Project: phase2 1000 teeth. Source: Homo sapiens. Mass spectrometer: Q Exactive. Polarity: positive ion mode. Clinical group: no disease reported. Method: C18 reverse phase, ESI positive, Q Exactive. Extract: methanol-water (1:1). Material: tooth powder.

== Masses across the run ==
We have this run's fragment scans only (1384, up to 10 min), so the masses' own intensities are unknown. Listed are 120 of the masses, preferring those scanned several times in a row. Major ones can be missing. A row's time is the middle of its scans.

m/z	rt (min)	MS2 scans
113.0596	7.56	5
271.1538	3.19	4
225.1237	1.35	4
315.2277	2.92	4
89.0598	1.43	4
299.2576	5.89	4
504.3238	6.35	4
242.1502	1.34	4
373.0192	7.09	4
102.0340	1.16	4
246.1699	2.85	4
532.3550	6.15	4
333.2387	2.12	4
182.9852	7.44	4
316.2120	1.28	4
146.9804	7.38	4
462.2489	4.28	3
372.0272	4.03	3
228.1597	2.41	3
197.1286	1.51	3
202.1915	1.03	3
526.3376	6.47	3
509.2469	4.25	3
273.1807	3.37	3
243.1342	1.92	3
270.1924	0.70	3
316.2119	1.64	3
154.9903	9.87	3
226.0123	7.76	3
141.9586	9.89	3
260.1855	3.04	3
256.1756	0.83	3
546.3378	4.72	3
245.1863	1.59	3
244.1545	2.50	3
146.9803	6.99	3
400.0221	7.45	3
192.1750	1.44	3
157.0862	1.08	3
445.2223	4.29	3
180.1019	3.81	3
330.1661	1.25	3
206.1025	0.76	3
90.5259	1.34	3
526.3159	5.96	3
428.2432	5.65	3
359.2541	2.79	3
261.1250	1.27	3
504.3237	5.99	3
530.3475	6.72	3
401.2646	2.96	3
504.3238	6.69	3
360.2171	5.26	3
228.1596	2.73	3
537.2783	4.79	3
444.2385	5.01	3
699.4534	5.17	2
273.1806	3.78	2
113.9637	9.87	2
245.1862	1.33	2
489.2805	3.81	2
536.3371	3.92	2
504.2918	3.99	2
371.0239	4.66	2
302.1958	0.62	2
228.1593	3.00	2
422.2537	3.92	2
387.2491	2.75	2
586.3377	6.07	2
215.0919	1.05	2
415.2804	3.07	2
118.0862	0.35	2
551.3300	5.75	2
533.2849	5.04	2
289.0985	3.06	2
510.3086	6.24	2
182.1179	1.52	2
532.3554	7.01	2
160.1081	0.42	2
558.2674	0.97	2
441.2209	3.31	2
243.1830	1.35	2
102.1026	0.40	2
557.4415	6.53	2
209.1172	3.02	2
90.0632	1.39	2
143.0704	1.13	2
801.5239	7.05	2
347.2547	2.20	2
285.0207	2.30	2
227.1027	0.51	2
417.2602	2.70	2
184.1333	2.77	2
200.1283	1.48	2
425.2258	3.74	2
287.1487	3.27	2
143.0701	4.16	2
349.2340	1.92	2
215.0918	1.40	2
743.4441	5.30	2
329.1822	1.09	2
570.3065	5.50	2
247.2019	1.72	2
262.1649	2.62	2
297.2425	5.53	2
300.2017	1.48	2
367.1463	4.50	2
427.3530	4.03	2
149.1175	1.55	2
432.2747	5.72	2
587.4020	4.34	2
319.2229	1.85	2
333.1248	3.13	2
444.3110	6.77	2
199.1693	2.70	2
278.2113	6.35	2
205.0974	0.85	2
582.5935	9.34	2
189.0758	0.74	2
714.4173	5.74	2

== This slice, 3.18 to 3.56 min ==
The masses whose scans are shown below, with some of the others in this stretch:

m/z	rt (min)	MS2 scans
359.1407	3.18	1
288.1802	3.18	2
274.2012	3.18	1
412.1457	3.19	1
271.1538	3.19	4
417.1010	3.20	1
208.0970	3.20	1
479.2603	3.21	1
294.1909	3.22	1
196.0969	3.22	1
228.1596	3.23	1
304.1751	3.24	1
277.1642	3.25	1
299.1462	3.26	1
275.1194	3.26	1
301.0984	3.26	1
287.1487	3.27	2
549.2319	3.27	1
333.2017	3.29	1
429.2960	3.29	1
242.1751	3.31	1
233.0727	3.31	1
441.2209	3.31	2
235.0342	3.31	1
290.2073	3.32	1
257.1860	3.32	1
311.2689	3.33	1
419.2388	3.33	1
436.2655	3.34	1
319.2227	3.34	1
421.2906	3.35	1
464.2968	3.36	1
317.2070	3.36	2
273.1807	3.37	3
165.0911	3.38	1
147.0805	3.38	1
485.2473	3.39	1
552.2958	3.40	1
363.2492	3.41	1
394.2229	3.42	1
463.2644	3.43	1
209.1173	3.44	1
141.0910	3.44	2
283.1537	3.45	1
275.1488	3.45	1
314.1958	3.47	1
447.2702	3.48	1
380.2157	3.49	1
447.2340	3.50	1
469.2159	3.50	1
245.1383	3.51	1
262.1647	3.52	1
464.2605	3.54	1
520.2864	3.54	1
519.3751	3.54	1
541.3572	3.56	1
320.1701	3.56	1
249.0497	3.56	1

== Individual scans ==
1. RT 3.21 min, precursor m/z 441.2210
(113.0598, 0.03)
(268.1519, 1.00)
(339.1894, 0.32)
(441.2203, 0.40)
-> C19H34N2NaO8+; most likely C19H34N2O8 as [M+Na]+. No structure assigned. (p = 0.77). Likely class: Carboxylic acids and derivatives.
Peaks:
  441.2203 C19H34N2NaO8+ precursor
  339.1894 C15H28N2NaO5+
  268.1519 C12H23NNaO4+

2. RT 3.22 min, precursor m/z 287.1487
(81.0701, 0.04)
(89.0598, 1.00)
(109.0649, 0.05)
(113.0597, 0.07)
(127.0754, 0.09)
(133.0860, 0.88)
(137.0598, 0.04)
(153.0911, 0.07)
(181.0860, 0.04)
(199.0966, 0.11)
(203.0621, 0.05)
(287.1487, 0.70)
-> Tentative composition C14H23O6+. This spectrum alone may not be enough to confirm it. (p = 0.55).
Peaks:
  287.1487 C14H23O6+ precursor
  199.0966 C10H15O4+
  181.0860 C10H13O3+
  153.0911 C9H13O2+
  133.0860 C6H13O3+
  127.0754 C7H11O2+
  113.0597 C6H9O2+
  109.0649 C7H9O+
  89.0598 C4H9O2+
  81.0701 C6H9+

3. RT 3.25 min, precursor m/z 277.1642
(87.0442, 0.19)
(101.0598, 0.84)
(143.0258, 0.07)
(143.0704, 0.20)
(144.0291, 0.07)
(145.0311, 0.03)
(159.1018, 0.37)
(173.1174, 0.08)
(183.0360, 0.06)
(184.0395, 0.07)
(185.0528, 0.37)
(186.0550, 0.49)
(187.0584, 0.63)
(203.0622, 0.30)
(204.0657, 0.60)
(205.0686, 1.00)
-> Tentative composition C13H25O6+. Another ion of the same compound would help confirm this. Much of the strong signal is not assigned to this ion.

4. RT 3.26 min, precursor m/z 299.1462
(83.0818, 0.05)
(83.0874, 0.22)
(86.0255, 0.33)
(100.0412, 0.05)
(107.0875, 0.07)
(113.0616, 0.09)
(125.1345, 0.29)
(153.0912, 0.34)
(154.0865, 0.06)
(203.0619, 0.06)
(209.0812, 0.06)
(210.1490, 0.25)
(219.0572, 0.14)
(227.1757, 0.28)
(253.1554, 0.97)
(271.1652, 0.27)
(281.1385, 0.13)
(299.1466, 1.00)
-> Tentative composition C13H24NaO6+. Another ion of the same compound would help confirm this. Much of the strong signal is not assigned to this ion.

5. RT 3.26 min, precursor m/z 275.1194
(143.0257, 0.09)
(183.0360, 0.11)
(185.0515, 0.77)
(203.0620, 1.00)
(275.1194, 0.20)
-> C16H20O2P+; most likely C16H19O2P as [M+H]+. No structure assigned. (p = 0.73). Likely class: Benzene and substituted derivatives.
Possible structures for C16H19O2P [M+H]+ (probability):
  1-diphenylphosphoryl-2-methylpropan-1-ol, CC(C)C(O)P(=O)(c1ccccc1)c1ccccc1, p=15%
  [1-ethoxyethyl(phenyl)phosphoryl]benzene, CCOC(C)P(=O)(c1ccccc1)c1ccccc1, p=13%
  other, p=72%
Peaks:
  275.1194 C16H20O2P+ precursor
  143.0257 C6H8O2P+

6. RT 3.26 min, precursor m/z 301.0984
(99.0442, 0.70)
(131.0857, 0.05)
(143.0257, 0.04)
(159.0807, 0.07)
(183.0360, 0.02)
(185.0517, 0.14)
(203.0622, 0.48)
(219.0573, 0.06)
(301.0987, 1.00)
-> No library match. Tentative formulas, best first: C16H14FN2O3+ 0.75. Top candidate: [M+H]+ of C16H13FN2O3. Under C16H14FN2O3+: fragment formulas: 219.0573 C11H8FN2O2+, 203.0622 C11H8FN2O+, 185.0517 C11H6FN2+, 159.0807 C11H11O+, 143.0257 C5H4FN2O2+, 131.0857 C10H11+, 99.0442 C5H7O2+.

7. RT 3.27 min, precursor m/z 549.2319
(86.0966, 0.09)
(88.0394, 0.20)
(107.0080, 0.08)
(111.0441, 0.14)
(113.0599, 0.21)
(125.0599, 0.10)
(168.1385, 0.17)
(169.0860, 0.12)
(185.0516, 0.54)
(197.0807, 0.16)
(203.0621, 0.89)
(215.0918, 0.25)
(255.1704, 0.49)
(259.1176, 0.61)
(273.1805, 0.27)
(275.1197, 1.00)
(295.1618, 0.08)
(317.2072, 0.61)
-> Comes out with scan 5, and the two masses fit one molecule, C16H19O2P, as [M+H]+ there and [2M+H]+ here. From this scan alone: Possibly a dimer of the ion at 275.1197. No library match. No confident formula. Small ions: 125.0599 C7H9O2+, 113.0599 C6H9O2+, 88.0394 C3H6NO2+, 86.0966 C5H12N+.

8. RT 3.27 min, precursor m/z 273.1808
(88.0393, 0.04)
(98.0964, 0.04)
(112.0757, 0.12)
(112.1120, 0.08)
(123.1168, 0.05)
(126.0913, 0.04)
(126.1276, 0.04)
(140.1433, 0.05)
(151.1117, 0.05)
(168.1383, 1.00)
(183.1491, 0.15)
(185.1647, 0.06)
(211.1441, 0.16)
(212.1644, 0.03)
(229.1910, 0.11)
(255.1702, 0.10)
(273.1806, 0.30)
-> The ion is C13H25N2O4+. (p = 1.00).
Peaks:
  273.1806 C13H25N2O4+ precursor
  255.1702 C13H23N2O3+
  229.1910 C12H25N2O2+
  211.1441 C11H19N2O2+
  185.1647 C10H21N2O+
  183.1491 C10H19N2O+
  168.1383 C10H18NO+
  151.1117 C10H15O+
  140.1433 C9H18N+
  123.1168 C9H15+
  112.1120 C7H14N+
  112.0757 C6H10NO+

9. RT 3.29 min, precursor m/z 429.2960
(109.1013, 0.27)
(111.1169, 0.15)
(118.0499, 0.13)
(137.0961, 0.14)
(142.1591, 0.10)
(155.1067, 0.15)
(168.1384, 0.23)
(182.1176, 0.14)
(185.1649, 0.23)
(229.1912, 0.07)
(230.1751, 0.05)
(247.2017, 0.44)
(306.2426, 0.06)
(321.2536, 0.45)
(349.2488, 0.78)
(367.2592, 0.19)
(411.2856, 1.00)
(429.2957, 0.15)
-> C22H41N2O6+; most likely C22H40N2O6 as [M+H]+. No structure assigned. (p = 1.00).
Peaks:
  429.2957 C22H41N2O6+ precursor
  411.2856 C22H39N2O5+
  367.2592 C20H35N2O4+
  349.2488 C20H33N2O3+
  321.2536 C19H33N2O2+
  306.2426 C19H32NO2+
  247.2017 C12H27N2O3+
  230.1751 C12H24NO3+
  229.1912 C12H25N2O2+
  185.1649 C10H21N2O+
  182.1176 C10H16NO2+
  168.1384 C10H18NO+
  155.1067 C9H15O2+
  142.1591 C9H20N+
  137.0961 C9H13O+
  118.0499 C4H8NO3+
  111.1169 C8H15+
  109.1013 C8H13+

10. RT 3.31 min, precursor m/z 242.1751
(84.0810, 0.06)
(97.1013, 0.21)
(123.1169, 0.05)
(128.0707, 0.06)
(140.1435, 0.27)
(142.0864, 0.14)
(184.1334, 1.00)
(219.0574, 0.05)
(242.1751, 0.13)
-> C13H24NO3+; most likely C13H23NO3 as [M+H]+. No structure assigned. (p = 0.89).
Peaks:
  242.1751 C13H24NO3+ precursor
  184.1334 C10H18NO2+
  142.0864 C7H12NO2+
  140.1435 C9H18N+
  128.0707 C6H10NO2+
  123.1169 C9H15+
  97.1013 C7H13+
  84.0810 C5H10N+

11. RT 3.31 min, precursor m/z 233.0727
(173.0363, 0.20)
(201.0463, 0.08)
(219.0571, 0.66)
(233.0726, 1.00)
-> Likely calcium adduct ion: CaC11H15NO2+. (p = 0.71)

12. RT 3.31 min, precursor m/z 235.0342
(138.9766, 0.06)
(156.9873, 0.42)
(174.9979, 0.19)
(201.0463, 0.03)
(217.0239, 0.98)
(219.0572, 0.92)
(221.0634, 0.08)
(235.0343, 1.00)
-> C12H12OPS+; most likely C12H11OPS as [M+H]+. No structure assigned. (p = 0.99). Likely class: Benzene and substituted derivatives.
Possible structures for C12H11OPS [M+H]+ (probability):
  OP(=S)(c1ccccc1)c1ccccc1, p=41%
  OP1(S)(c2ccccc2)c2ccccc21 (in silico), p=3%
  other, p=56%
Peaks:
  235.0343 C12H12OPS+ precursor
  156.9873 C6H6OPS+

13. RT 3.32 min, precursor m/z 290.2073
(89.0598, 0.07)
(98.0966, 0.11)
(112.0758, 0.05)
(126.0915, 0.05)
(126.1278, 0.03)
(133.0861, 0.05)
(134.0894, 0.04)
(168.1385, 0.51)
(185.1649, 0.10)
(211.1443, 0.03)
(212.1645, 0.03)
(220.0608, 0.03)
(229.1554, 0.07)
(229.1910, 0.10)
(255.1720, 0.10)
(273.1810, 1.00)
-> The ion is C13H28N3O4+. (p = 0.97). Likely class: Carboxylic acids and derivatives.
Peaks:
  273.1810 C13H25N2O4+
  229.1910 C12H25N2O2+
  229.1554 C11H21N2O3+
  185.1649 C10H21N2O+
  168.1385 C10H18NO+
  133.0861 C6H13O3+
  126.0915 C7H12NO+
  112.0758 C6H10NO+
  98.0966 C6H12N+
  89.0598 C4H9O2+

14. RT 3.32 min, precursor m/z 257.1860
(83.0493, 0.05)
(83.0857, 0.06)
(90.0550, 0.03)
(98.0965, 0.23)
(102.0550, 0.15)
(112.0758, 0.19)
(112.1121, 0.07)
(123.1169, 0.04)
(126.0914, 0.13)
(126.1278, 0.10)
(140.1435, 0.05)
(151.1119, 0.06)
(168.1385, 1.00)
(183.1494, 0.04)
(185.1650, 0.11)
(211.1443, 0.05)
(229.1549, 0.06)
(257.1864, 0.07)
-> C13H25N2O3+; most likely C13H24N2O3 as [M+H]+. No structure assigned. (p = 0.91).
Peaks:
  257.1864 C13H25N2O3+ precursor
  229.1549 C11H21N2O3+
  211.1443 C11H19N2O2+
  185.1650 C10H21N2O+
  183.1494 C10H19N2O+
  168.1385 C10H18NO+
  151.1119 C10H15O+
  140.1435 C9H18N+
  126.1278 C8H16N+
  126.0914 C7H12NO+
  112.1121 C7H14N+
  112.0758 C6H10NO+
  102.0550 C4H8NO2+
  98.0965 C6H12N+
  83.0857 C6H11+
  83.0493 C5H7O+

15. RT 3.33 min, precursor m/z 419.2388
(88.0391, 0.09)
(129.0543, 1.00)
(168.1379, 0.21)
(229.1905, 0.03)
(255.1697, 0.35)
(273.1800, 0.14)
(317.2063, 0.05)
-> Elutes with scan 1, and together they fit one molecule, C19H34N2O8, as [M+Na]+ there and [M+H]+ here. So this ion is probably C19H35N2O8+.
Peaks:
  317.2063 C15H29N2O5+
  273.1800 C13H25N2O4+
  255.1697 C13H23N2O3+
  168.1379 C10H18NO+
  129.0543 C6H9O3+
  88.0391 C3H6NO2+

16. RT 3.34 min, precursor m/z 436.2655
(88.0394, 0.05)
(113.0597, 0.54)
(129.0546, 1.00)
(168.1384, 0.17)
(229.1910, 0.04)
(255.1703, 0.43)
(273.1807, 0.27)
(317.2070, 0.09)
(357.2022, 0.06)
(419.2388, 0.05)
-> Comes out with scan 1, and the two masses fit one molecule, C19H34N2O8, as [M+Na]+ there and [M+NH4]+ here. The ion is then C19H38N3O8+.
Peaks:
  419.2388 C19H35N2O8+
  357.2022 C17H29N2O6+
  317.2070 C15H29N2O5+
  273.1807 C13H25N2O4+
  255.1703 C13H23N2O3+
  168.1384 C10H18NO+
  129.0546 C6H9O3+
  113.0597 C6H9O2+
  88.0394 C3H6NO2+

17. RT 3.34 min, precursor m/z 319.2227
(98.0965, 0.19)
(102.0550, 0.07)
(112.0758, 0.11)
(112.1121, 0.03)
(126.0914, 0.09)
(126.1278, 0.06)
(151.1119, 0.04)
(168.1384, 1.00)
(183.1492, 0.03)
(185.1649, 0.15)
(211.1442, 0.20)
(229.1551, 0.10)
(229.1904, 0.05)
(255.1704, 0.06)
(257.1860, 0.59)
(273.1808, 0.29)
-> C15H31N2O5+; most likely C15H30N2O5 as [M+H]+. No structure assigned. (p = 0.95). Likely class: Carboxylic acids and derivatives.
Peaks:
  273.1808 C13H25N2O4+
  257.1860 C13H25N2O3+
  255.1704 C13H23N2O3+
  229.1904 C12H25N2O2+
  229.1551 C11H21N2O3+
  185.1649 C10H21N2O+
  168.1384 C10H18NO+
  126.1278 C8H16N+
  126.0914 C7H12NO+
  112.0758 C6H10NO+
  102.0550 C4H8NO2+
  98.0965 C6H12N+

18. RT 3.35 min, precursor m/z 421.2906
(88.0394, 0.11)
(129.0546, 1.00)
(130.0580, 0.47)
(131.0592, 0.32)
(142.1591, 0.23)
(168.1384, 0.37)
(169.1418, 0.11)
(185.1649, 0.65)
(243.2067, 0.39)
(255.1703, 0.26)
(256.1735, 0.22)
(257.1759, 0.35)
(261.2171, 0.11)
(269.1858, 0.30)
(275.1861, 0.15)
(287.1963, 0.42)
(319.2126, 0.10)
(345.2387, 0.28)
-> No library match. No confident formula. Small ions: 142.1591 C9H20N+, 88.0394 C3H6NO2+.

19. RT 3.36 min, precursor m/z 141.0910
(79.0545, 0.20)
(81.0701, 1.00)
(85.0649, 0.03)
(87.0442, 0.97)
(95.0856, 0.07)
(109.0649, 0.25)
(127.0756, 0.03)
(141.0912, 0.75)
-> The ion is C8H13O2+. (p = 1.00).
Peaks:
  141.0912 C8H13O2+ precursor
  109.0649 C7H9O+
  95.0856 C7H11+
  87.0442 C4H7O2+
  81.0701 C6H9+
  79.0545 C6H7+

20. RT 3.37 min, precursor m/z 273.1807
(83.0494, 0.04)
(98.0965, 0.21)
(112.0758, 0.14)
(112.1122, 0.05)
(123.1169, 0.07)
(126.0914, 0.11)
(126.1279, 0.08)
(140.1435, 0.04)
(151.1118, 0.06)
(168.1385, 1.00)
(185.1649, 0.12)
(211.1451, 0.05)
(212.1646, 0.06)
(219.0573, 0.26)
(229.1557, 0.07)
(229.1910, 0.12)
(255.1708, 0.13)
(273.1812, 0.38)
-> The ion is C13H25N2O4+. (p = 1.00).
Peaks:
  273.1812 C13H25N2O4+ precursor
  255.1708 C13H23N2O3+
  229.1910 C12H25N2O2+
  229.1557 C11H21N2O3+
  212.1646 C12H22NO2+
  211.1451 C11H19N2O2+
  185.1649 C10H21N2O+
  168.1385 C10H18NO+
  151.1118 C10H15O+
  140.1435 C9H18N+
  126.1279 C8H16N+
  126.0914 C7H12NO+
  123.1169 C9H15+
  112.1122 C7H14N+
  112.0758 C6H10NO+
  98.0965 C6H12N+

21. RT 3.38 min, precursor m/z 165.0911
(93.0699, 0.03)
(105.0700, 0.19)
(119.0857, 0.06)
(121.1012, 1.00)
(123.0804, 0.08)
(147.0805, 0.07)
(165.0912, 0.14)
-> The ion is C10H13O2+. (p = 1.00). Likely class: Benzene and substituted derivatives.
Peaks:
  165.0912 C10H13O2+ precursor
  147.0805 C10H11O+
  123.0804 C8H11O+
  121.1012 C9H13+
  119.0857 C9H11+
  105.0700 C8H9+

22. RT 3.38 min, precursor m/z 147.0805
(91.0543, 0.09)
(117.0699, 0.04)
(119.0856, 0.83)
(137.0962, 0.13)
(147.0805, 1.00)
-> The ion is C10H11O+. (p = 1.00). Likely class: Benzene and substituted derivatives.
Peaks:
  147.0805 C10H11O+ precursor
  119.0856 C9H11+
  117.0699 C9H9+
  91.0543 C7H7+

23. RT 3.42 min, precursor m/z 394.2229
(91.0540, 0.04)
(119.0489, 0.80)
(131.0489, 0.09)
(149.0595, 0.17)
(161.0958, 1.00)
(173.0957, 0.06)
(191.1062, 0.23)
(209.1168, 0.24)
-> C21H32NO6+; most likely C21H28O6 as [M+NH4]+. No structure assigned. (p = 0.98).
Possible structures for C21H28O6 [M+NH4]+ (probability):
  Bisphenol A bis(2,3-dihydroxypropyl) ether, CC(C)(c1ccc(OCC(O)CO)cc1)c1ccc(OCC(O)CO)cc1, p=33%
  CC(C)(c1ccccc1OCC(O)CO)c1ccccc1OCC(O)CO, p=4%
  other, p=63%
Peaks:
  209.1168 C12H17O3+
  191.1062 C12H15O2+
  173.0957 C12H13O+
  161.0958 C11H13O+
  149.0595 C9H9O2+
  131.0489 C9H7O+
  119.0489 C8H7O+
  91.0540 C7H7+

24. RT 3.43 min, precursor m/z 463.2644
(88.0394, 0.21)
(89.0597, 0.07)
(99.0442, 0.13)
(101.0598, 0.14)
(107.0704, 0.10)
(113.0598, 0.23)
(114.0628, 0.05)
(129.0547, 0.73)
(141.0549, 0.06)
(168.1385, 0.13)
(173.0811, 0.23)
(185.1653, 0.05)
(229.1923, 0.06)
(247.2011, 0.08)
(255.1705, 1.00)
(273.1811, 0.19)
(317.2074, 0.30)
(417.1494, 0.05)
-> C21H39N2O9+; most likely C21H38N2O9 as [M+H]+. No structure assigned. (p = 0.90).
Peaks:
  317.2074 C15H29N2O5+
  273.1811 C13H25N2O4+
  255.1705 C13H23N2O3+
  247.2011 C12H27N2O3+
  229.1923 C12H25N2O2+
  185.1653 C10H21N2O+
  173.0811 C8H13O4+
  168.1385 C10H18NO+
  141.0549 C7H9O3+
  129.0547 C6H9O3+
  113.0598 C6H9O2+
  107.0704 C4H11O3+
  101.0598 C5H9O2+
  99.0442 C5H7O2+
  89.0597 C4H9O2+
  88.0394 C3H6NO2+

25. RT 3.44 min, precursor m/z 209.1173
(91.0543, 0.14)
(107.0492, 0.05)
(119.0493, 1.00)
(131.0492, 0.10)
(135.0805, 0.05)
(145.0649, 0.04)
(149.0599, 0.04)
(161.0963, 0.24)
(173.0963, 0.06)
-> The ion is C12H17O3+. (p = 1.00).
Peaks:
  173.0963 C12H13O+
  161.0963 C11H13O+
  149.0599 C9H9O2+
  145.0649 C10H9O+
  135.0805 C9H11O+
  131.0492 C9H7O+
  119.0493 C8H7O+
  107.0492 C7H7O+
  91.0543 C7H7+

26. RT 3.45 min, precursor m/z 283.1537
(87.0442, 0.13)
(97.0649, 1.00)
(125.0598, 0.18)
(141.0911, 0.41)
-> The ion is C15H23O5+. (p = 0.98).
Peaks:
  141.0911 C8H13O2+
  125.0598 C7H9O2+
  97.0649 C6H9O+
  87.0442 C4H7O2+

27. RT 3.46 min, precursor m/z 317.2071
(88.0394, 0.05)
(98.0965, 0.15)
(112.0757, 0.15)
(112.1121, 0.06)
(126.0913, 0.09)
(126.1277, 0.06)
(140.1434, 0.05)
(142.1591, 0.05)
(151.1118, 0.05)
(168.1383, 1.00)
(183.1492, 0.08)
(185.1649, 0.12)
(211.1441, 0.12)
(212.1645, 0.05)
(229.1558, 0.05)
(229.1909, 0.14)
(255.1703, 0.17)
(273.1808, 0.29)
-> C15H29N2O5+; most likely C15H28N2O5 as [M+H]+. No structure assigned. (p = 0.74).
Peaks:
  273.1808 C13H25N2O4+
  255.1703 C13H23N2O3+
  229.1909 C12H25N2O2+
  229.1558 C11H21N2O3+
  212.1645 C12H22NO2+
  211.1441 C11H19N2O2+
  185.1649 C10H21N2O+
  183.1492 C10H19N2O+
  168.1383 C10H18NO+
  151.1118 C10H15O+
  142.1591 C9H20N+
  140.1434 C9H18N+
  126.1277 C8H16N+
  126.0913 C7H12NO+
  112.1121 C7H14N+
  112.0757 C6H10NO+
  98.0965 C6H12N+
  88.0394 C3H6NO2+

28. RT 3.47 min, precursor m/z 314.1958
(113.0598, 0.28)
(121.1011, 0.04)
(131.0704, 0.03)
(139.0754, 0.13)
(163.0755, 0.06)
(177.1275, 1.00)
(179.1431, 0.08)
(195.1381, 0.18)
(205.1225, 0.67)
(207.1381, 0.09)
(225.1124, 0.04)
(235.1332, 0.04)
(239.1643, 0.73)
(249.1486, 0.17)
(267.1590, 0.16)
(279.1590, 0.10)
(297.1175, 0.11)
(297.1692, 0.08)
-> Tentative composition C16H28NO5+. (p = 0.85).
Peaks:
  297.1692 C16H25O5+
  279.1590 C16H23O4+
  267.1590 C15H23O4+
  249.1486 C15H21O3+
  239.1643 C14H23O3+
  207.1381 C13H19O2+
  205.1225 C13H17O2+
  195.1381 C12H19O2+
  179.1431 C12H19O+
  177.1275 C12H17O+
  163.0755 C10H11O2+
  139.0754 C8H11O2+
  113.0598 C6H9O2+

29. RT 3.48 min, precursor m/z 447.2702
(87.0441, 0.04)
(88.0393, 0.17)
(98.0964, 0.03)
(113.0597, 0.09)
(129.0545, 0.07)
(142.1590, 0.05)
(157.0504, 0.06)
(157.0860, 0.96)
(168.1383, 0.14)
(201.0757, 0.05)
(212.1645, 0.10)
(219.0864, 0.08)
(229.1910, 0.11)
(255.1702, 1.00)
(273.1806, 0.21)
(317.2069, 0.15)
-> C21H39N2O8+; most likely C21H38N2O8 as [M+H]+. No structure assigned. (p = 0.81).
Peaks:
  317.2069 C15H29N2O5+
  273.1806 C13H25N2O4+
  255.1702 C13H23N2O3+
  229.1910 C12H25N2O2+
  219.0864 C9H15O6+
  212.1645 C12H22NO2+
  201.0757 C9H13O5+
  168.1383 C10H18NO+
  157.0860 C8H13O3+
  157.0504 C7H9O4+
  142.1590 C9H20N+
  129.0545 C6H9O3+
  113.0597 C6H9O2+
  88.0393 C3H6NO2+

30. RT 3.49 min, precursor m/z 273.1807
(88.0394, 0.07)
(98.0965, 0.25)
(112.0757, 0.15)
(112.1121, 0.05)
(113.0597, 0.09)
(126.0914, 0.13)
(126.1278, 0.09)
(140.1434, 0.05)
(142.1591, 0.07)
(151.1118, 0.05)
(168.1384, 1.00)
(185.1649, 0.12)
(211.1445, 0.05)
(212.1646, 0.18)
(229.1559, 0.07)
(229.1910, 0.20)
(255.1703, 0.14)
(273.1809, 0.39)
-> The ion is C13H25N2O4+. (p = 1.00).
Peaks:
  273.1809 C13H25N2O4+ precursor
  255.1703 C13H23N2O3+
  229.1910 C12H25N2O2+
  229.1559 C11H21N2O3+
  212.1646 C12H22NO2+
  211.1445 C11H19N2O2+
  185.1649 C10H21N2O+
  168.1384 C10H18NO+
  151.1118 C10H15O+
  142.1591 C9H20N+
  140.1434 C9H18N+
  126.1278 C8H16N+
  126.0914 C7H12NO+
  113.0597 C6H9O2+
  112.1121 C7H14N+
  112.0757 C6H10NO+
  98.0965 C6H12N+
  88.0394 C3H6NO2+

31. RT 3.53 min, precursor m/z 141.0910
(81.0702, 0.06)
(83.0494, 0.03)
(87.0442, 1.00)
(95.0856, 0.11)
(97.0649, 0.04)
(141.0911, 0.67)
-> The ion is C8H13O2+. (p = 0.99).
Peaks:
  141.0911 C8H13O2+ precursor
  95.0856 C7H11+
  87.0442 C4H7O2+
  81.0702 C6H9+

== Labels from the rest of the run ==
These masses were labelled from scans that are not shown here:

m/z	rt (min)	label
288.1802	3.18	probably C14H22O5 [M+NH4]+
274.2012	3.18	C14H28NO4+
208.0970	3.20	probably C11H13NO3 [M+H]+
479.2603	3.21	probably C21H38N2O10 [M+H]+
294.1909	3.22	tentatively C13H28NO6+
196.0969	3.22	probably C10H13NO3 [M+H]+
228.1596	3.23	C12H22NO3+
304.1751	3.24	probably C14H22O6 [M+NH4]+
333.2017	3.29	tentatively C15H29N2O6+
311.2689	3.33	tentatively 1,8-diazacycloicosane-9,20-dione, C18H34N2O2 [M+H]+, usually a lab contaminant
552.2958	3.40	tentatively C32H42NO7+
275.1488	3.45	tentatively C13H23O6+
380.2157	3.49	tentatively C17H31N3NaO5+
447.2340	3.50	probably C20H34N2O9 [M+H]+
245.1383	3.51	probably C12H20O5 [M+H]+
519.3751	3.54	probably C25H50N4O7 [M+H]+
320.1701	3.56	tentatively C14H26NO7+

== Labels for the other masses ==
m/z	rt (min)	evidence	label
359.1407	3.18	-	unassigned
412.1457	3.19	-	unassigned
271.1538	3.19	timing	probably [M+H]+ of the molecule that gives 288.1802 (C14H22O5)
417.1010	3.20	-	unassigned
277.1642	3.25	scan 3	tentatively C13H25O6+ (the spectrum may be mixed)
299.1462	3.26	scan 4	tentatively C13H24NaO6+ (the spectrum may be mixed)
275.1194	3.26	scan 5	probably C16H19O2P [M+H]+
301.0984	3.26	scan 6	unassigned
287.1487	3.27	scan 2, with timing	probably [M+H]+ of the molecule that gives 304.1751 (C14H22O6)
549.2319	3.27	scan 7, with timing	probably [2M+H]+ of the molecule that gives 275.1194 (C16H19O2P)
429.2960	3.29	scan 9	probably C22H40N2O6 [M+H]+
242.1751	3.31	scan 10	probably C13H23NO3 [M+H]+
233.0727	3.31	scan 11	probably a calcium adduct ion
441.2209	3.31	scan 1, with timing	probably [M+Na]+ of the molecule that gives 419.2388 (C19H34N2O8)
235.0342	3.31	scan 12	probably C12H11OPS [M+H]+
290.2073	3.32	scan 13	C13H28N3O4+
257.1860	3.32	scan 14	probably C13H24N2O3 [M+H]+
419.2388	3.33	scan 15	probably C19H34N2O8 [M+H]+
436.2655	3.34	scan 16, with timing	probably [M+NH4]+ of the molecule that gives 419.2388 (C19H34N2O8)
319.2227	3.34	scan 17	probably C15H30N2O5 [M+H]+
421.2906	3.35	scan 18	unassigned
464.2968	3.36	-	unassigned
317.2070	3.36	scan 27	probably C15H28N2O5 [M+H]+
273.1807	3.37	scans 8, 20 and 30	C13H25N2O4+
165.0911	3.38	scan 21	C10H13O2+
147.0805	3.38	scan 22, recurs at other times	C10H11O+ (perhaps background, or a peak's tail)
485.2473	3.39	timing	probably [M+Na]+ of the molecule that gives 463.2644 (C21H38N2O9)
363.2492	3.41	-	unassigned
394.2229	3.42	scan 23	probably C21H28O6 [M+NH4]+
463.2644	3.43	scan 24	probably C21H38N2O9 [M+H]+
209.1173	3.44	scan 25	C12H17O3+
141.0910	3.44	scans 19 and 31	C8H13O2+
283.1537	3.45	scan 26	C15H23O5+
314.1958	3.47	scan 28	tentatively C16H28NO5+
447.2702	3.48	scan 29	probably C21H38N2O8 [M+H]+
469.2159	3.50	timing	probably [M+Na]+ of the molecule that gives 447.2340 (C20H34N2O9)
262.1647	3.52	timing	probably [M+NH4]+ of the molecule that gives 245.1383 (C12H20O5)
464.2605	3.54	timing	probably [M+NH4]+ of the molecule that gives 447.2340 (C20H34N2O9)
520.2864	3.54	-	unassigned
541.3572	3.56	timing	probably [M+Na]+ of the molecule that gives 519.3751 (C25H50N4O7)
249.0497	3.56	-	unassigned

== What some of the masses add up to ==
- At 3.18 min, 2 masses probably come from one molecule, C14H22O5: 288.1802 [M+NH4]+ and 271.1538 [M+H]+.
- At 3.24 min, 2 masses probably come from one molecule, C14H22O6: 304.1751 [M+NH4]+ and 287.1487 [M+H]+.
- At 3.26 min, 2 masses probably come from one molecule, C16H19O2P: 275.1194 [M+H]+ and 549.2319 [2M+H]+.
- At 3.33 min, 3 masses probably come from one molecule, C19H34N2O8: 419.2388 [M+H]+, 441.2209 [M+Na]+ and 436.2655 [M+NH4]+.
- At 3.43 min, 2 masses probably come from one molecule, C21H38N2O9: 463.2644 [M+H]+ and 485.2473 [M+Na]+.
- At 3.50 min, 3 masses probably come from one molecule, C20H34N2O9: 447.2340 [M+H]+, 469.2159 [M+Na]+ and 464.2605 [M+NH4]+.
- At 3.51 min, 2 masses probably come from one molecule, C12H20O5: 245.1383 [M+H]+ and 262.1647 [M+NH4]+.
- At 3.54 min, 2 masses probably come from one molecule, C25H50N4O7: 519.3751 [M+H]+ and 541.3572 [M+Na]+.